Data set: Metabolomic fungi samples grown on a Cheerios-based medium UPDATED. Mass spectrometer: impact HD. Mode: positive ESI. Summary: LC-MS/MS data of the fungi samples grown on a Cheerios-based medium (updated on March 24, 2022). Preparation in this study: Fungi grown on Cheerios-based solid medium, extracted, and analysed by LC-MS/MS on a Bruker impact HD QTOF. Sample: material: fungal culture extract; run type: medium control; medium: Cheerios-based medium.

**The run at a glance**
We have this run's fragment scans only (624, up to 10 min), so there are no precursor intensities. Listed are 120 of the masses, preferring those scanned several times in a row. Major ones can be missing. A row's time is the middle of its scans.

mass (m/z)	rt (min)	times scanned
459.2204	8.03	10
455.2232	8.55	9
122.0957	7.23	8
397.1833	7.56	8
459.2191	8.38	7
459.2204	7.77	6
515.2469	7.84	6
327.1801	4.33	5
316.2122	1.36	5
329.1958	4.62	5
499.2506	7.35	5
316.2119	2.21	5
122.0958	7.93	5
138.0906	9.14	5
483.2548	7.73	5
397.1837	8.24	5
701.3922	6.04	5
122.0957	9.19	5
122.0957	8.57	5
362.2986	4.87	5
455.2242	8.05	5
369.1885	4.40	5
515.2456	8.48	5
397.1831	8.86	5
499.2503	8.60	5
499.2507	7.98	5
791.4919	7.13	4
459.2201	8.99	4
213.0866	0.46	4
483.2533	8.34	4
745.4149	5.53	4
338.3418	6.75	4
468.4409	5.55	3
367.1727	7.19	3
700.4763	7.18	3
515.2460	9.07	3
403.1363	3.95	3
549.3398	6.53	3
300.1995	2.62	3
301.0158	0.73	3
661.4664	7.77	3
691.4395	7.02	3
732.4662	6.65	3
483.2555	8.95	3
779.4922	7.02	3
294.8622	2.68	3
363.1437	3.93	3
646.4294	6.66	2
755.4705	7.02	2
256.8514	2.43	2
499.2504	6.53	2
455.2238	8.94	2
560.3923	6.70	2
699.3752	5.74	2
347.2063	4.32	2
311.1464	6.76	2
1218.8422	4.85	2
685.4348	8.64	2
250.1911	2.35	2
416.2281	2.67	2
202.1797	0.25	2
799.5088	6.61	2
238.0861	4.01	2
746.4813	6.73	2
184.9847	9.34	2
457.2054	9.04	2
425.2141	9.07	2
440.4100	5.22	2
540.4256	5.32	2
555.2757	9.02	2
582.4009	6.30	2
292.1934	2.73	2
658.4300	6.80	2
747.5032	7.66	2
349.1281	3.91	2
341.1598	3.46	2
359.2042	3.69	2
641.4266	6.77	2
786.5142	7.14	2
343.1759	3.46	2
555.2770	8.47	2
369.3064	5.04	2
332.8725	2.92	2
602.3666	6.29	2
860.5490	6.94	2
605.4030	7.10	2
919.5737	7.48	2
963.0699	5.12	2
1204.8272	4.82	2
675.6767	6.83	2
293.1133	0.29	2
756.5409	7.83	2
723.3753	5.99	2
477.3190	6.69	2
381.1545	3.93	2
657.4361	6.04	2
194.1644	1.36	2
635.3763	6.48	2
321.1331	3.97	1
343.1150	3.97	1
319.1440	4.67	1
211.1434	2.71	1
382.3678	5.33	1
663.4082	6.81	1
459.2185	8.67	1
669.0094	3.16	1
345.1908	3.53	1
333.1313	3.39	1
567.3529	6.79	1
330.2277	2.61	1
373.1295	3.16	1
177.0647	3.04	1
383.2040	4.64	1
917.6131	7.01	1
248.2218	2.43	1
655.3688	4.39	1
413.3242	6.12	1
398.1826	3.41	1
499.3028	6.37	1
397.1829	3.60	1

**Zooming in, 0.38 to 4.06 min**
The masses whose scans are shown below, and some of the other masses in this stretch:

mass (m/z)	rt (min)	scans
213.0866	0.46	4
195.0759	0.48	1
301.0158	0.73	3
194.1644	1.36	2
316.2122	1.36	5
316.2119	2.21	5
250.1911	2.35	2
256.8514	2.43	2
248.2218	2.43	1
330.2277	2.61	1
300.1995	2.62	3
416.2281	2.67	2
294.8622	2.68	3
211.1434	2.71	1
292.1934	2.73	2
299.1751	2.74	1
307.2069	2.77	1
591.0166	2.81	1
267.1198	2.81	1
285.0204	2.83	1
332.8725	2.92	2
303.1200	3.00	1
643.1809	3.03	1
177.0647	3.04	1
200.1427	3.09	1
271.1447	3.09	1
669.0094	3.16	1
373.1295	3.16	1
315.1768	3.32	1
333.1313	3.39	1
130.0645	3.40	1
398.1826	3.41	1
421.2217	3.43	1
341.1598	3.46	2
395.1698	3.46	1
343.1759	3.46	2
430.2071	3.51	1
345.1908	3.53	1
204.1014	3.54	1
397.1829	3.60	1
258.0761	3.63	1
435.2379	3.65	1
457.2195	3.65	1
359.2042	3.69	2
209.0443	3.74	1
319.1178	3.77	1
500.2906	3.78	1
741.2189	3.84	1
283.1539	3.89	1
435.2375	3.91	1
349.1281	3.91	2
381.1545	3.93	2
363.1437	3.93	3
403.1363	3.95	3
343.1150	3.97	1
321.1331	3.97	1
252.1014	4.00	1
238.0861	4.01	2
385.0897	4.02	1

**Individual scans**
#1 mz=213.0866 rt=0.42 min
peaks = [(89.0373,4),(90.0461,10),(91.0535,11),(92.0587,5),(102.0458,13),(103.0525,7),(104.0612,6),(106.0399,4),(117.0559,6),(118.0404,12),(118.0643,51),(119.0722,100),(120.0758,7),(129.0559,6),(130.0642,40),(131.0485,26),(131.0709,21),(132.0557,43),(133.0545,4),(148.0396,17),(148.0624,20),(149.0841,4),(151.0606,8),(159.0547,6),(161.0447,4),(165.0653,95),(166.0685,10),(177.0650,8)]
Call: [M+H]+ of C9H12N2O4; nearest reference c1cc(C(O)C(N)CO)ccc1[N+](=O)[O-], or a close isomer.
Peak formulas, by exact mass: 118.0404 = C8H6O+•; 118.0643 = C8H8N+ loss of CH5NO4; 119.0722 = C8H9N+•; 148.0396 = C8H6NO2+; 148.0624 = C8H8N2O+•; 159.0547 = C9H7N2O+ loss of 3 H2O; 165.0653 = C8H9N2O2+ loss of CH4O2; 177.0650 = C9H9N2O2+ loss of 2 H2O

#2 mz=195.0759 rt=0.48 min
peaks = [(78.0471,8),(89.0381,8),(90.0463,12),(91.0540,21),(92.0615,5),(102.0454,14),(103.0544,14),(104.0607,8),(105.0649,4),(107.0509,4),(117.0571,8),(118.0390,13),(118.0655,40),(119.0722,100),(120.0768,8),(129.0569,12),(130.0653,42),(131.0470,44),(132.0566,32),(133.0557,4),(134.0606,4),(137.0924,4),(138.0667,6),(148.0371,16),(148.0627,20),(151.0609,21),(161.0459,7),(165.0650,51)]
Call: Comes out with scan 1, and together they fit one molecule, C9H12N2O4, as [M+H]+ there and [M+H-H2O]+ here. So this ion is probably C9H11N2O3+.
Peak formulas, by exact mass: 89.0381 = C7H5+; 90.0463 = C7H6+•; 91.0540 = C7H7+; 102.0454 = C8H6+•; 103.0544 = C8H7+ loss of CH4N2O3; 118.0655 = C8H8N+ loss of CH3NO3; 119.0722 = C8H9N+•; 148.0627 = C8H8N2O+•; 165.0650 = C8H9N2O2+ loss of CH2O

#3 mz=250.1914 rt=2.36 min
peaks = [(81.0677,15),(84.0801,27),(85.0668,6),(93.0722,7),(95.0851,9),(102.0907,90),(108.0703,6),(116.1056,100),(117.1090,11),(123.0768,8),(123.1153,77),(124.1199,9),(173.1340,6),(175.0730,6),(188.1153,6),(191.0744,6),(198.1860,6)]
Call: Fragments with one fitting formula: 95.0851 C7H11+, 84.0801 C5H10N+. Possible markers: 84.0801 (lysine or pipecolate immonium).

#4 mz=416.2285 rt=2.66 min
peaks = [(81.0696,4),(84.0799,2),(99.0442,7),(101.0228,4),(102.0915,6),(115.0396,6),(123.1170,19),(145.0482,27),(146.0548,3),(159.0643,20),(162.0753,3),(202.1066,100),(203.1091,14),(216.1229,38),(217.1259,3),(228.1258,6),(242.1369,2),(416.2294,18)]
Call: Likely formula C20H33NO8 ([M+H]+, ion C20H34NO8+). (p = 0.93).
Ranked candidates for C20H33NO8 [M+H]+: COC(=O)CCC(=O)OC1CC(C)(C)N(CCOC(=O)CCC(=O)O)C(C)(C)C1 (in silico) (0.21); not listed (0.79)
Peak formulas, by exact mass: 99.0442 = C5H7O2+; 102.0915 = C5H12NO+; 123.1170 = C9H15+; 145.0482 = C6H9O4+; 159.0643 = C7H11O4+; 202.1066 = C9H16NO4+; 216.1229 = C10H18NO4+; 416.2294 = C20H34NO8+ (precursor)

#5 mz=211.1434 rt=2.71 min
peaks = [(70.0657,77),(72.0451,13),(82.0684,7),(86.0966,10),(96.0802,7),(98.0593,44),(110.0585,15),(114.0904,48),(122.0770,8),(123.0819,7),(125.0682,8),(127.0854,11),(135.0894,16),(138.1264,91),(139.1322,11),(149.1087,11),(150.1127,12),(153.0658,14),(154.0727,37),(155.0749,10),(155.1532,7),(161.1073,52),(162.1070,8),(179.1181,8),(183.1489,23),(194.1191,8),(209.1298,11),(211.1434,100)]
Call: [M+H]+ of C11H18N2O2. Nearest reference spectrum Cyclo(proline-leucine), C1CC2C(=O)NC(CC(C)C)C(=O)N2C1; the fit is partial, so an isomer is as likely.
Peak formulas, by exact mass: 70.0657 = C4H8N+; 86.0966 = C5H12N+; 98.0593 = C5H8NO+; 114.0904 = C6H12NO+ loss of C5H7NO; 127.0854 = C6H11N2O+ loss of C5H8O; 138.1264 = C9H16N+ loss of C2H3NO2; 153.0658 = C7H9N2O2+ loss of C4H10; 154.0727 = C7H10N2O2+•; 155.1532 = C9H19N2+ loss of C2O2; 183.1489 = C10H19N2O+ loss of CO; 211.1434 = C11H19N2O2+ (precursor)

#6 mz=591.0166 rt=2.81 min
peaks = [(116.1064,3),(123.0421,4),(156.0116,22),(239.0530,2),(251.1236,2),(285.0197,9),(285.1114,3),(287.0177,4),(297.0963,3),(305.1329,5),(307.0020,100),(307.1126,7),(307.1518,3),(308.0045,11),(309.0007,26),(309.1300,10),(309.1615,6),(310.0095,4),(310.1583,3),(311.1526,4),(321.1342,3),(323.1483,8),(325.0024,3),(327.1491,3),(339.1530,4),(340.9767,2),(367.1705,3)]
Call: Ion formula C20H18Cl2N8NaO4S2+; adduct and structure open. (p = 0.97)

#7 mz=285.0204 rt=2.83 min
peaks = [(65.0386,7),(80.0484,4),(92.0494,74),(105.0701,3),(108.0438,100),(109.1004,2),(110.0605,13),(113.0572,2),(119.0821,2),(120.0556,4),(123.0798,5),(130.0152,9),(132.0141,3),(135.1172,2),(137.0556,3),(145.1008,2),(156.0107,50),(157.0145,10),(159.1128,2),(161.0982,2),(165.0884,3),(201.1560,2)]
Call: Neutral formula C10H9ClN4O2S ([M+H]+); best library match Sulfachloropyridazine, SMILES Nc1ccc(S(=O)(=O)Nc2ccc(Cl)nn2)cc1.
Peak formulas, by exact mass: 65.0386 = C5H5+; 80.0484 = C5H6N+; 92.0494 = C6H6N+ (piece *c1ccc(N)cc1); 108.0438 = C6H6NO+; 110.0605 = C6H8NO+; 120.0556 = C6H6N3+; 156.0107 = C6H6NO2S+ (piece *S(=O)(=O)c1ccc(N)cc1)

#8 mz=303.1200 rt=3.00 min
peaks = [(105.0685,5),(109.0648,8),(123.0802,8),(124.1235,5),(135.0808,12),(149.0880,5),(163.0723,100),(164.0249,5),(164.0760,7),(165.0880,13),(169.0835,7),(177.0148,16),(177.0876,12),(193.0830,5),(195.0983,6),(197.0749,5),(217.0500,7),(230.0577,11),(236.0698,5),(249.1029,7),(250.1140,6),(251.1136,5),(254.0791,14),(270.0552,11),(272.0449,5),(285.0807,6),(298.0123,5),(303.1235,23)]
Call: Best ion formula, uncertain: C15H20NaO5+. A better scan would help confirm this. (p = 0.90).
Peak formulas, by exact mass: 105.0685 = C8H9+; 109.0648 = C7H9O+; 123.0802 = C8H11O+; 135.0808 = C9H11O+; 163.0723 = C8H12NaO2+; 165.0880 = C8H14NaO2+; 169.0835 = C7H14NaO3+; 177.0148 = C7H6NaO4+; 177.0876 = C9H14NaO2+; 193.0830 = C9H14NaO3+; 195.0983 = C9H16NaO3+

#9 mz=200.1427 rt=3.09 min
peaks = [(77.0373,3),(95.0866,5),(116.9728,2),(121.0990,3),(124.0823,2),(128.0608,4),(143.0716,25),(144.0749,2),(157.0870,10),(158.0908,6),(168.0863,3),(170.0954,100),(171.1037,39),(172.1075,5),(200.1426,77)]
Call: Likely formula C14H17N ([M+H]+, ion C14H18N+). (p = 0.97).
Peak formulas, by exact mass: 143.0716 = C10H9N+•; 170.0954 = C12H12N+ loss of C2H6; 171.1037 = C12H13N+•; 200.1426 = C14H18N+ (precursor)

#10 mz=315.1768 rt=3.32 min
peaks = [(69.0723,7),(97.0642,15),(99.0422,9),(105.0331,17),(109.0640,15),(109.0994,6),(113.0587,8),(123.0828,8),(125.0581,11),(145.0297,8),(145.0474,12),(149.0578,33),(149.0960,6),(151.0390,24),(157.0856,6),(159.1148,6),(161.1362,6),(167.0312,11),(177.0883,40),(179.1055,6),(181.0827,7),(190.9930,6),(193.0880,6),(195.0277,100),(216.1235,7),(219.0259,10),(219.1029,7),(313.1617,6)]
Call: Fragments with one fitting formula: 149.0960 C10H13O+.

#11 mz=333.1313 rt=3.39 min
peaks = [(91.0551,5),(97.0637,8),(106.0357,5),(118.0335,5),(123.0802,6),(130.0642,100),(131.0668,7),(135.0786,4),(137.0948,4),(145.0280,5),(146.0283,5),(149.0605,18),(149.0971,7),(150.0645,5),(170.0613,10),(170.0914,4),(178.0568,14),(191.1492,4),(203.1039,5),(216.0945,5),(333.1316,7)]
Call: Fragments with one fitting formula: 130.0642 C9H8N+, 123.0802 C8H11O+. Possible markers: 130.0642 (indole methylene).

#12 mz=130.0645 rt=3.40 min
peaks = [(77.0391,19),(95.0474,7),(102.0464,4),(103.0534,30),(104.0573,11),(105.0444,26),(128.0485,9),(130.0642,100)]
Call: Ion formula C9H8N+; adduct and structure open. Possibly formed in the source.

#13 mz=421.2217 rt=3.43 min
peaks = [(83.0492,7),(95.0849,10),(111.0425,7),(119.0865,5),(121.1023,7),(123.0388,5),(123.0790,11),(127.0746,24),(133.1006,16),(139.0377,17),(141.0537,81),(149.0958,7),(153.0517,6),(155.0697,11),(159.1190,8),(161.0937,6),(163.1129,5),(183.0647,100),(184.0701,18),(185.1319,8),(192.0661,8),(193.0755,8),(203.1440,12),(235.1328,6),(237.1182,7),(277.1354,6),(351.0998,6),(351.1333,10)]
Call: Likely formula C23H32O7 ([M+H]+, ion C23H33O7+). (p = 0.78).
Ranked candidates for C23H32O7 [M+H]+: Norpenicyrone, COc1cc(=O)oc(C(C)(O)C=C(C)C(O)C(C)=CC2(C)OC(C)C3(C)OC23)c1C (0.06); COc1cc(=O)oc(C(C)(O)C(O)C(C)=CC(C)=CC2(C)OC(C)C3(C)OC23)c1C (0.05); not listed (0.89)
Peak formulas, by exact mass: 83.0492 = C5H7O+; 95.0849 = C7H11+; 123.0790 = C8H11O+; 127.0746 = C7H11O2+; 133.1006 = C10H13+; 139.0377 = C7H7O3+; 141.0537 = C7H9O3+; 149.0958 = C10H13O+; 155.0697 = C8H11O3+; 183.0647 = C9H11O4+; 185.1319 = C14H17+; 235.1328 = C14H19O3+

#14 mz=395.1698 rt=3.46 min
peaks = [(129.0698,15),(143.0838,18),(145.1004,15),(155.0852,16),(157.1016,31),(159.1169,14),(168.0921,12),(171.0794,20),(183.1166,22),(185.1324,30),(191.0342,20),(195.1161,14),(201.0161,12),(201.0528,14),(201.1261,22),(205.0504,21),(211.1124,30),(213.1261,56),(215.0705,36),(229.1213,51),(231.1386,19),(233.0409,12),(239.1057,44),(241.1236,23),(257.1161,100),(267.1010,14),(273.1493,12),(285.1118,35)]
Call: Likely formula C20H26O8 ([M+H]+, ion C20H27O8+). (p = 0.93).
Ranked candidates for C20H26O8 [M+H]+: C=C1CC2OC(=O)C(C)C2C(CC(=O)O)(C(=O)OC)C1CCC(C)=CC(=O)O (0.12); pseudolaric acid B3, COC(=O)C1=CCC23CCC(C(C)(CCC(=O)O)OC2=O)C3(OC(C)=O)CC1 (0.11); not listed (0.77)
Peak formulas, by exact mass: 129.0698 = C10H9+; 145.1004 = C11H13+; 155.0852 = C12H11+; 157.1016 = C12H13+; 159.1169 = C12H15+; 168.0921 = C13H12+•; 171.0794 = C12H11O+; 183.1166 = C14H15+; 185.1324 = C14H17+; 191.0342 = C10H7O4+; 195.1161 = C15H15+; 201.0528 = C12H9O3+; 201.1261 = C14H17O+; 213.1261 = C15H17O+; 215.0705 = C13H11O3+; 229.1213 = C15H17O2+; 257.1161 = C16H17O3+; 267.1010 = C17H15O3+; 285.1118 = C17H17O4+

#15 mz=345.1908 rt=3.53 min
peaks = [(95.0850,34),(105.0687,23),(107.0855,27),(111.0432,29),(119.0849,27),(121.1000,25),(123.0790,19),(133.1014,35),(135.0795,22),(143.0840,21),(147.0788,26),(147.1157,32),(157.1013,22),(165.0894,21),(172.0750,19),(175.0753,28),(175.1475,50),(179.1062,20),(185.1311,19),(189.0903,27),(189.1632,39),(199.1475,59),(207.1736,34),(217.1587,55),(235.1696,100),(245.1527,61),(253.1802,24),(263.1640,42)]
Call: Likely formula C17H28O7 ([M+H]+, ion C17H29O7+). (p = 0.98).
Ranked candidates for C17H28O7 [M+H]+: 3-hydroxytetradec-13-ene-1,3,4-tricarboxylic acid, C=CCCCCCCCCC(C(=O)O)C(O)(CCC(=O)O)C(=O)O (0.10); O=C1CCC(C(=O)O)(C(CCCCCCCCCCO)C(=O)O)O1 (0.06); O=C(O)CCCCCCCCCCC(=O)CC(CC(=O)O)C(=O)O (in silico) (0.03); not listed (0.81)
Peak formulas, by exact mass: 95.0850 = C7H11+; 105.0687 = C8H9+; 107.0855 = C8H11+; 111.0432 = C6H7O2+; 119.0849 = C9H11+; 121.1000 = C9H13+; 133.1014 = C10H13+; 135.0795 = C9H11O+; 147.1157 = C11H15+; 157.1013 = C12H13+; 175.0753 = C11H11O2+; 175.1475 = C13H19+; 179.1062 = C11H15O2+; 185.1311 = C14H17+; 189.0903 = C12H13O2+; 189.1632 = C14H21+; 199.1475 = C15H19+; 207.1736 = C14H23O+; 217.1587 = C15H21O+; 235.1696 = C15H23O2+; 245.1527 = C16H21O2+; 253.1802 = C15H25O3+ loss of C2H4O4; 263.1640 = C16H23O3+

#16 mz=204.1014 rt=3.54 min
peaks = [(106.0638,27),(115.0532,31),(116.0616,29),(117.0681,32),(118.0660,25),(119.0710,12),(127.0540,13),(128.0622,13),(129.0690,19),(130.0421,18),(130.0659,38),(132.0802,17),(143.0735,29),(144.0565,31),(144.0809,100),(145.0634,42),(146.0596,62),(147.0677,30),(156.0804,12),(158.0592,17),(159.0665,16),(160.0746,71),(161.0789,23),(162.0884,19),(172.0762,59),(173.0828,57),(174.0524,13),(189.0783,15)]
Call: Ion formula C12H14NO2+; adduct and structure open. (p = 0.99).
Peak formulas, by exact mass: 106.0638 = C7H8N+ loss of C5H6O2; 115.0532 = C9H7+ loss of C3H7NO2; 116.0616 = C9H8+•; 127.0540 = C10H7+ loss of C2H7NO2; 128.0622 = C10H8+•; 129.0690 = C10H9+ loss of C2H5NO2; 132.0802 = C9H10N+ loss of C3H4O2; 144.0565 = C10H8O+•; 144.0809 = C10H10N+ loss of C2H4O2; 145.0634 = C10H9O+ loss of C2H5NO; 146.0596 = C9H8NO+ loss of C3H6O; 147.0677 = C9H9NO+•; 156.0804 = C11H10N+ loss of CH4O2; 158.0592 = C10H8NO+ loss of C2H6O; 159.0665 = C10H9NO+•; 160.0746 = C10H10NO+ loss of C2H4O; 173.0828 = C11H11NO+•; 189.0783 = C11H11NO2+•

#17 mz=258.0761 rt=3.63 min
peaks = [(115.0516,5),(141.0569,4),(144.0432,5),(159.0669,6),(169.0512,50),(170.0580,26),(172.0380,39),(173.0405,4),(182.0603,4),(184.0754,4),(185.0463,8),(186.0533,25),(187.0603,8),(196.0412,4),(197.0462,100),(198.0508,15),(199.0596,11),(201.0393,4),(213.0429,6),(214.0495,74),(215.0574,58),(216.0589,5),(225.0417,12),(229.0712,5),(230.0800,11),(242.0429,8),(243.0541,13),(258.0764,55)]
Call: Likely formula C14H11NO4 ([M+H]+, ion C14H12NO4+). (p = 0.99).
Peak formulas, by exact mass: 144.0432 = C9H6NO+; 169.0512 = C11H7NO+•; 172.0380 = C10H6NO2+ loss of C4H6O2; 186.0533 = C11H8NO2+ loss of C3H4O2; 197.0462 = C12H7NO2+•; 214.0495 = C12H8NO3+ loss of C2H4O; 215.0574 = C12H9NO3+•; 225.0417 = C13H7NO3+•; 230.0800 = C13H12NO3+ loss of CO; 242.0429 = C13H8NO4+ loss of CH4; 258.0764 = C14H12NO4+ (precursor)

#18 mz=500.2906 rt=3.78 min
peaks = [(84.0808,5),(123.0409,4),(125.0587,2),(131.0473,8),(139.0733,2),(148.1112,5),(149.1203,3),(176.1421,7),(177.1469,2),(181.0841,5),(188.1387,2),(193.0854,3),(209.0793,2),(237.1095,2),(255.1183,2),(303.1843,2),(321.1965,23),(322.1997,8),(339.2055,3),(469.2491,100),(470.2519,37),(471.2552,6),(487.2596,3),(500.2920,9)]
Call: Ranked ion formulas (unconfirmed): C31H38N3O3+ 0.17. Fragments with one fitting formula: 84.0808 C5H10N+.

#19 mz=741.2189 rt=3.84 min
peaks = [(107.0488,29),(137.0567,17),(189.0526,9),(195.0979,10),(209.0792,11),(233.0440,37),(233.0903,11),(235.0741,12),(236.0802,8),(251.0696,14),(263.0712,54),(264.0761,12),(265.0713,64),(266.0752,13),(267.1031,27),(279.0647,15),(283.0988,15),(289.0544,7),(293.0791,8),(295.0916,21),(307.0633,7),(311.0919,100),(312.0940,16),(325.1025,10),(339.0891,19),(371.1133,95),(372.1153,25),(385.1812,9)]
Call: Ion formula C40H37O14+; adduct and structure open. (p = 0.96).
Peak formulas, by exact mass: 107.0488 = C7H7O+; 233.0440 = C12H9O5+; 235.0741 = C16H11O2+; 251.0696 = C16H11O3+; 279.0647 = C17H11O4+; 289.0544 = C11H13O9+; 293.0791 = C18H13O4+; 307.0633 = C11H15O10+; 311.0919 = C18H15O5+; 339.0891 = C12H19O11+; 371.1133 = C20H19O7+

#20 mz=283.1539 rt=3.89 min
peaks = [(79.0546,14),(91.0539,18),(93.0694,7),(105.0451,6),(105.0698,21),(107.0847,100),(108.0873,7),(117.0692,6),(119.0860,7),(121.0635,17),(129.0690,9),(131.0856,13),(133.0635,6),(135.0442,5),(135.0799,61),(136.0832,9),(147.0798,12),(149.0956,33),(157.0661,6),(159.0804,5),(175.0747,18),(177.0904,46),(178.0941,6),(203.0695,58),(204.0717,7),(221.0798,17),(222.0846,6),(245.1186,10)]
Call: Likely formula C15H22O5 ([M+H]+, ion C15H23O5+). (p = 0.92).
Peak formulas, by exact mass: 79.0546 = C6H7+; 91.0539 = C7H7+; 93.0694 = C7H9+; 105.0698 = C8H9+; 107.0847 = C8H11+; 117.0692 = C9H9+; 119.0860 = C9H11+; 121.0635 = C8H9O+; 129.0690 = C10H9+; 131.0856 = C10H11+; 133.0635 = C9H9O+; 135.0442 = C8H7O2+; 135.0799 = C9H11O+; 147.0798 = C10H11O+; 149.0956 = C10H13O+; 177.0904 = C11H13O2+; 203.0695 = C12H11O3+; 221.0798 = C12H13O4+

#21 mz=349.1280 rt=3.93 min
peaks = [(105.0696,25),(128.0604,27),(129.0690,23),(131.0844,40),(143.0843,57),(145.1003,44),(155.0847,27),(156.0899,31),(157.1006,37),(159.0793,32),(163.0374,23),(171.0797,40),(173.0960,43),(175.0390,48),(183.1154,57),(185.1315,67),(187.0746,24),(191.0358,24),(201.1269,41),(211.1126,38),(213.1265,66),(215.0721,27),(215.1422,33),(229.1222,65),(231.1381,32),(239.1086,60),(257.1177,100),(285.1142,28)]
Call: Likely formula C18H20O7 ([M+H]+, ion C18H21O7+). (p = 0.94).
Peak formulas, by exact mass: 105.0696 = C8H9+; 129.0690 = C10H9+; 131.0844 = C10H11+; 143.0843 = C11H11+; 145.1003 = C11H13+; 155.0847 = C12H11+; 157.1006 = C12H13+; 159.0793 = C11H11O+; 171.0797 = C12H11O+; 173.0960 = C12H13O+; 175.0390 = C10H7O3+; 183.1154 = C14H15+; 185.1315 = C14H17+; 187.0746 = C12H11O2+; 201.1269 = C14H17O+; 213.1265 = C15H17O+; 215.1422 = C15H19O+; 229.1222 = C15H17O2+; 231.1381 = C15H19O2+; 257.1177 = C16H17O3+ loss of C2H4O4

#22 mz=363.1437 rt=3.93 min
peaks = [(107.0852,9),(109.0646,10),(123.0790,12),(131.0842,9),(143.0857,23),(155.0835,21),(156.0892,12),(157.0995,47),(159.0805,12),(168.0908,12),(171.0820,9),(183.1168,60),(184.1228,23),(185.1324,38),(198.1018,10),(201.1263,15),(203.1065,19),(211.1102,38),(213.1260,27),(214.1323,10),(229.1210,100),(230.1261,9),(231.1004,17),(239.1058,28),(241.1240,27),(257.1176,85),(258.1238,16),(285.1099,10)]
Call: Ion formula C19H23O7+; adduct and structure open. (p = 1.00).
Peak formulas, by exact mass: 107.0852 = C8H11+; 109.0646 = C7H9O+; 123.0790 = C8H11O+; 131.0842 = C10H11+; 143.0857 = C11H11+; 159.0805 = C11H11O+; 183.1168 = C14H15+; 185.1324 = C14H17+; 201.1263 = C14H17O+; 203.1065 = C13H15O2+; 211.1102 = C15H15O+; 213.1260 = C15H17O+; 229.1210 = C15H17O2+; 231.1004 = C14H15O3+; 239.1058 = C16H15O2+; 257.1176 = C16H17O3+; 285.1099 = C17H17O4+ loss of C2H6O3

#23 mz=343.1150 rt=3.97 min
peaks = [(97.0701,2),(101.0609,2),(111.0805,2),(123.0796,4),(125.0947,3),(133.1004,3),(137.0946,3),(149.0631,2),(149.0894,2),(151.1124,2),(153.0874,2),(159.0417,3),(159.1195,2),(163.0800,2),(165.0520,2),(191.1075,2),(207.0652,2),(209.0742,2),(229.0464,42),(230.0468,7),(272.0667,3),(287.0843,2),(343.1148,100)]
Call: [M+Na]+ of C17H20O6; a weak lead is mycophenolic acid, COc1c(C)c2c(c(O)c1CC=C(C)CCC(=O)O)C(=O)OC2 or something close to it. (p = 0.57).
Ranked candidates for C17H20O6 [M+Na]+: mycophenolic acid, COc1c(C)c2c(c(O)c1CC=C(C)CCC(=O)O)C(=O)OC2 (0.28); COc1c(C)c2c(c(O)c1CC=C(C)CCC(=O)O)CC(=O)O2 (0.21); COc1c(C)c2c(c(O)c1CC=C(C)CCC(=O)O)C(=O)CO2 (0.14); CC(=CCc1c(O)c2c(c(C)c1CO)COC2=O)CCC(=O)O (0.08); COc1c(C)c2c(c(O)c1CC=CCCCC(=O)O)C(=O)OC2 (0.05); not listed (0.24)
Peak formulas, by exact mass: 111.0805 = C7H11O+; 123.0796 = C8H11O+; 125.0947 = C8H13O+; 133.1004 = C10H13+; 153.0874 = C7H14NaO2+; 159.0417 = C8H8NaO2+; 165.0520 = C7H10NaO3+; 207.0652 = C11H11O4+; 229.0464 = C11H10NaO4+; 343.1148 = C17H20NaO6+ (precursor)

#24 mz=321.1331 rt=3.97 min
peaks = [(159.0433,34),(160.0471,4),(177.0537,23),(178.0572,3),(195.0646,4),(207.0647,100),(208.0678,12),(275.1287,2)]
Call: Comes out with scan 23, and the two masses fit one molecule, C17H20O6, as [M+Na]+ there and [M+H]+ here. C17H20O6, seen as [M+H]+. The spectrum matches mycophenolic acid, C(Cc1c(O)c2c(c(C)c1OC)COC2=O)=C(C)CCC(=O)O (MSI level 2).
Peak formulas, by exact mass: 159.0433 = C10H7O2+; 177.0537 = C10H9O3+; 195.0646 = C10H11O4+ (piece *c1c(O)c2c(c(C)c1OC)COC2=O); 207.0647 = C11H11O4+ (piece *Cc1c(O)c2c(c(C)c1OC)COC2=O)

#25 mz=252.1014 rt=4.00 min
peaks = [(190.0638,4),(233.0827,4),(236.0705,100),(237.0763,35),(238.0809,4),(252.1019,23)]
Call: Likely formula C16H13NO2 ([M+H]+, ion C16H14NO2+). (p = 0.98).
Ranked candidates for C16H13NO2 [M+H]+: 3-O-Methylviridicatin, COc1c(-c2ccccc2)c2ccccc2[nH]c1=O (0.45); not listed (0.55)
Peak formulas, by exact mass: 236.0705 = C15H10NO2+ loss of CH4; 252.1019 = C16H14NO2+ (precursor)

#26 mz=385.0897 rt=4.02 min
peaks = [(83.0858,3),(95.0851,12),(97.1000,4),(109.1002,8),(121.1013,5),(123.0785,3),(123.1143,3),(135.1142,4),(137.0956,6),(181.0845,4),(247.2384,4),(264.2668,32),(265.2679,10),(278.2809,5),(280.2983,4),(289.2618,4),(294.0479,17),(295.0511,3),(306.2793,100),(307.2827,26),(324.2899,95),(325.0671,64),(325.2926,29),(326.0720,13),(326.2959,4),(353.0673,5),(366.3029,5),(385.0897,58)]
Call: Ion formula C18H18NaO8+; adduct and structure open. Much of the strong signal is not assigned to this ion.

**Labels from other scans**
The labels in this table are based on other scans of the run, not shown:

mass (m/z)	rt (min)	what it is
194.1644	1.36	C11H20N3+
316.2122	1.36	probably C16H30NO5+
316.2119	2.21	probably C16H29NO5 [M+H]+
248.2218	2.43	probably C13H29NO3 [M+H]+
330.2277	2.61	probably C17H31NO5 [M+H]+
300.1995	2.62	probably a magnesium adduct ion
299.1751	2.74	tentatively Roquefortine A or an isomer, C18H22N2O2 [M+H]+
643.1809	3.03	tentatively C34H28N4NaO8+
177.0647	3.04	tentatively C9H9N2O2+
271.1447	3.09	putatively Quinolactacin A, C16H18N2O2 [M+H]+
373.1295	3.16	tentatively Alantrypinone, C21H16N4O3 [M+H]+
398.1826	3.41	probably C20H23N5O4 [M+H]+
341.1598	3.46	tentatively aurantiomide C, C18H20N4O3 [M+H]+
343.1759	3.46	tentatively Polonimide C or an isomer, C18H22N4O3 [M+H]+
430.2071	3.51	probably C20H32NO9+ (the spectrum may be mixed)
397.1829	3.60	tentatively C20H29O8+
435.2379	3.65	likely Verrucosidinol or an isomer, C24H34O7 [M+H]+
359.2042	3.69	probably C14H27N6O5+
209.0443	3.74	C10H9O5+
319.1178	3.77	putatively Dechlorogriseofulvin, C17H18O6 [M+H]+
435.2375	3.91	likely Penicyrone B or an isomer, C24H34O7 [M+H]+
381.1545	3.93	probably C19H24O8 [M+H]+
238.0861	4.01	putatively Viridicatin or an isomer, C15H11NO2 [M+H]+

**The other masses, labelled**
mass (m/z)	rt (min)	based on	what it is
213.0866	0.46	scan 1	tentatively NC(CO)C(O)c1ccc([N+](=O)[O-])cc1 or an isomer, C9H12N2O4 [M+H]+
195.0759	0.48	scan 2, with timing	probably [M+H-H2O]+ of the molecule that gives 213.0866 (tentatively NC(CO)C(O)c1ccc([N+](=O)[O-])cc1 or an isomer)
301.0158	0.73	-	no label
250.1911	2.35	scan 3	no label
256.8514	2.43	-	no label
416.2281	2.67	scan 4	probably C20H33NO8 [M+H]+
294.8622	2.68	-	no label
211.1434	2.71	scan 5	tentatively Cyclo(proline-leucine) or an isomer, C11H18N2O2 [M+H]+
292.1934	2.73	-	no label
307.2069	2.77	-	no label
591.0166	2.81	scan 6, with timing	probably [2M+Na]+ of the molecule that gives 285.0204 (putatively Sulfachloropyridazine), often an added standard
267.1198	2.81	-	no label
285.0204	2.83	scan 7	putatively Sulfachloropyridazine, C10H9ClN4O2S [M+H]+, often an added standard
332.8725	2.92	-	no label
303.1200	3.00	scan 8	tentatively C15H20NaO5+
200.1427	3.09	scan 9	probably C14H17N [M+H]+
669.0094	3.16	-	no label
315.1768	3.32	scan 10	no label
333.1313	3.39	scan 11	no label
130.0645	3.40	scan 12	probably C9H8N+
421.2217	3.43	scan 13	probably C23H32O7 [M+H]+
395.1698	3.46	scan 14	probably C20H26O8 [M+H]+
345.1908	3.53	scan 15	probably C17H28O7 [M+H]+
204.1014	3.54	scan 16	C12H14NO2+
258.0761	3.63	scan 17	probably C14H11NO4 [M+H]+
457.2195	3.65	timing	probably [M+Na]+ of the molecule that gives 435.2379 (likely Verrucosidinol or an isomer)
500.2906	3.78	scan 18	no label
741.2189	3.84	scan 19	C40H37O14+
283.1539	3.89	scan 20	probably C15H22O5 [M+H]+
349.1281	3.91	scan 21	probably C18H20O7 [M+H]+
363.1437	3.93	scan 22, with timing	probably [M+H-H2O]+ of the molecule that gives 381.1545 (C19H24O8)
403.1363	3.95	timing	probably [M+Na]+ of the molecule that gives 381.1545 (C19H24O8)
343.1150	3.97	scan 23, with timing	probably [M+Na]+ of the molecule that gives 321.1331 (putatively mycophenolic acid)
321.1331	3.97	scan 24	putatively mycophenolic acid, C17H20O6 [M+H]+
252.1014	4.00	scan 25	probably C16H13NO2 [M+H]+
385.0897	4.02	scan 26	probably C18H18NaO8+ (the spectrum may be mixed)

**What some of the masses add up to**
- At 0.46 min, 2 masses probably come from one molecule, tentatively NC(CO)C(O)c1ccc([N+](=O)[O-])cc1 or an isomer (C9H12N2O4): 213.0866 [M+H]+ and 195.0759 [M+H-H2O]+.
- At 2.83 min, 2 masses probably come from one molecule, putatively Sulfachloropyridazine (C10H9ClN4O2S), often an added standard: 285.0204 [M+H]+ and 591.0166 [2M+Na]+.
- At 3.65 min, 2 masses probably come from one molecule, likely Verrucosidinol or an isomer (C24H34O7): 435.2379 [M+H]+ and 457.2195 [M+Na]+.
- At 3.93 min, 3 masses probably come from one molecule, C19H24O8: 381.1545 [M+H]+, 403.1363 [M+Na]+ and 363.1437 [M+H-H2O]+.
- At 3.97 min, 2 masses probably come from one molecule, putatively mycophenolic acid (C17H20O6): 321.1331 [M+H]+ and 343.1150 [M+Na]+.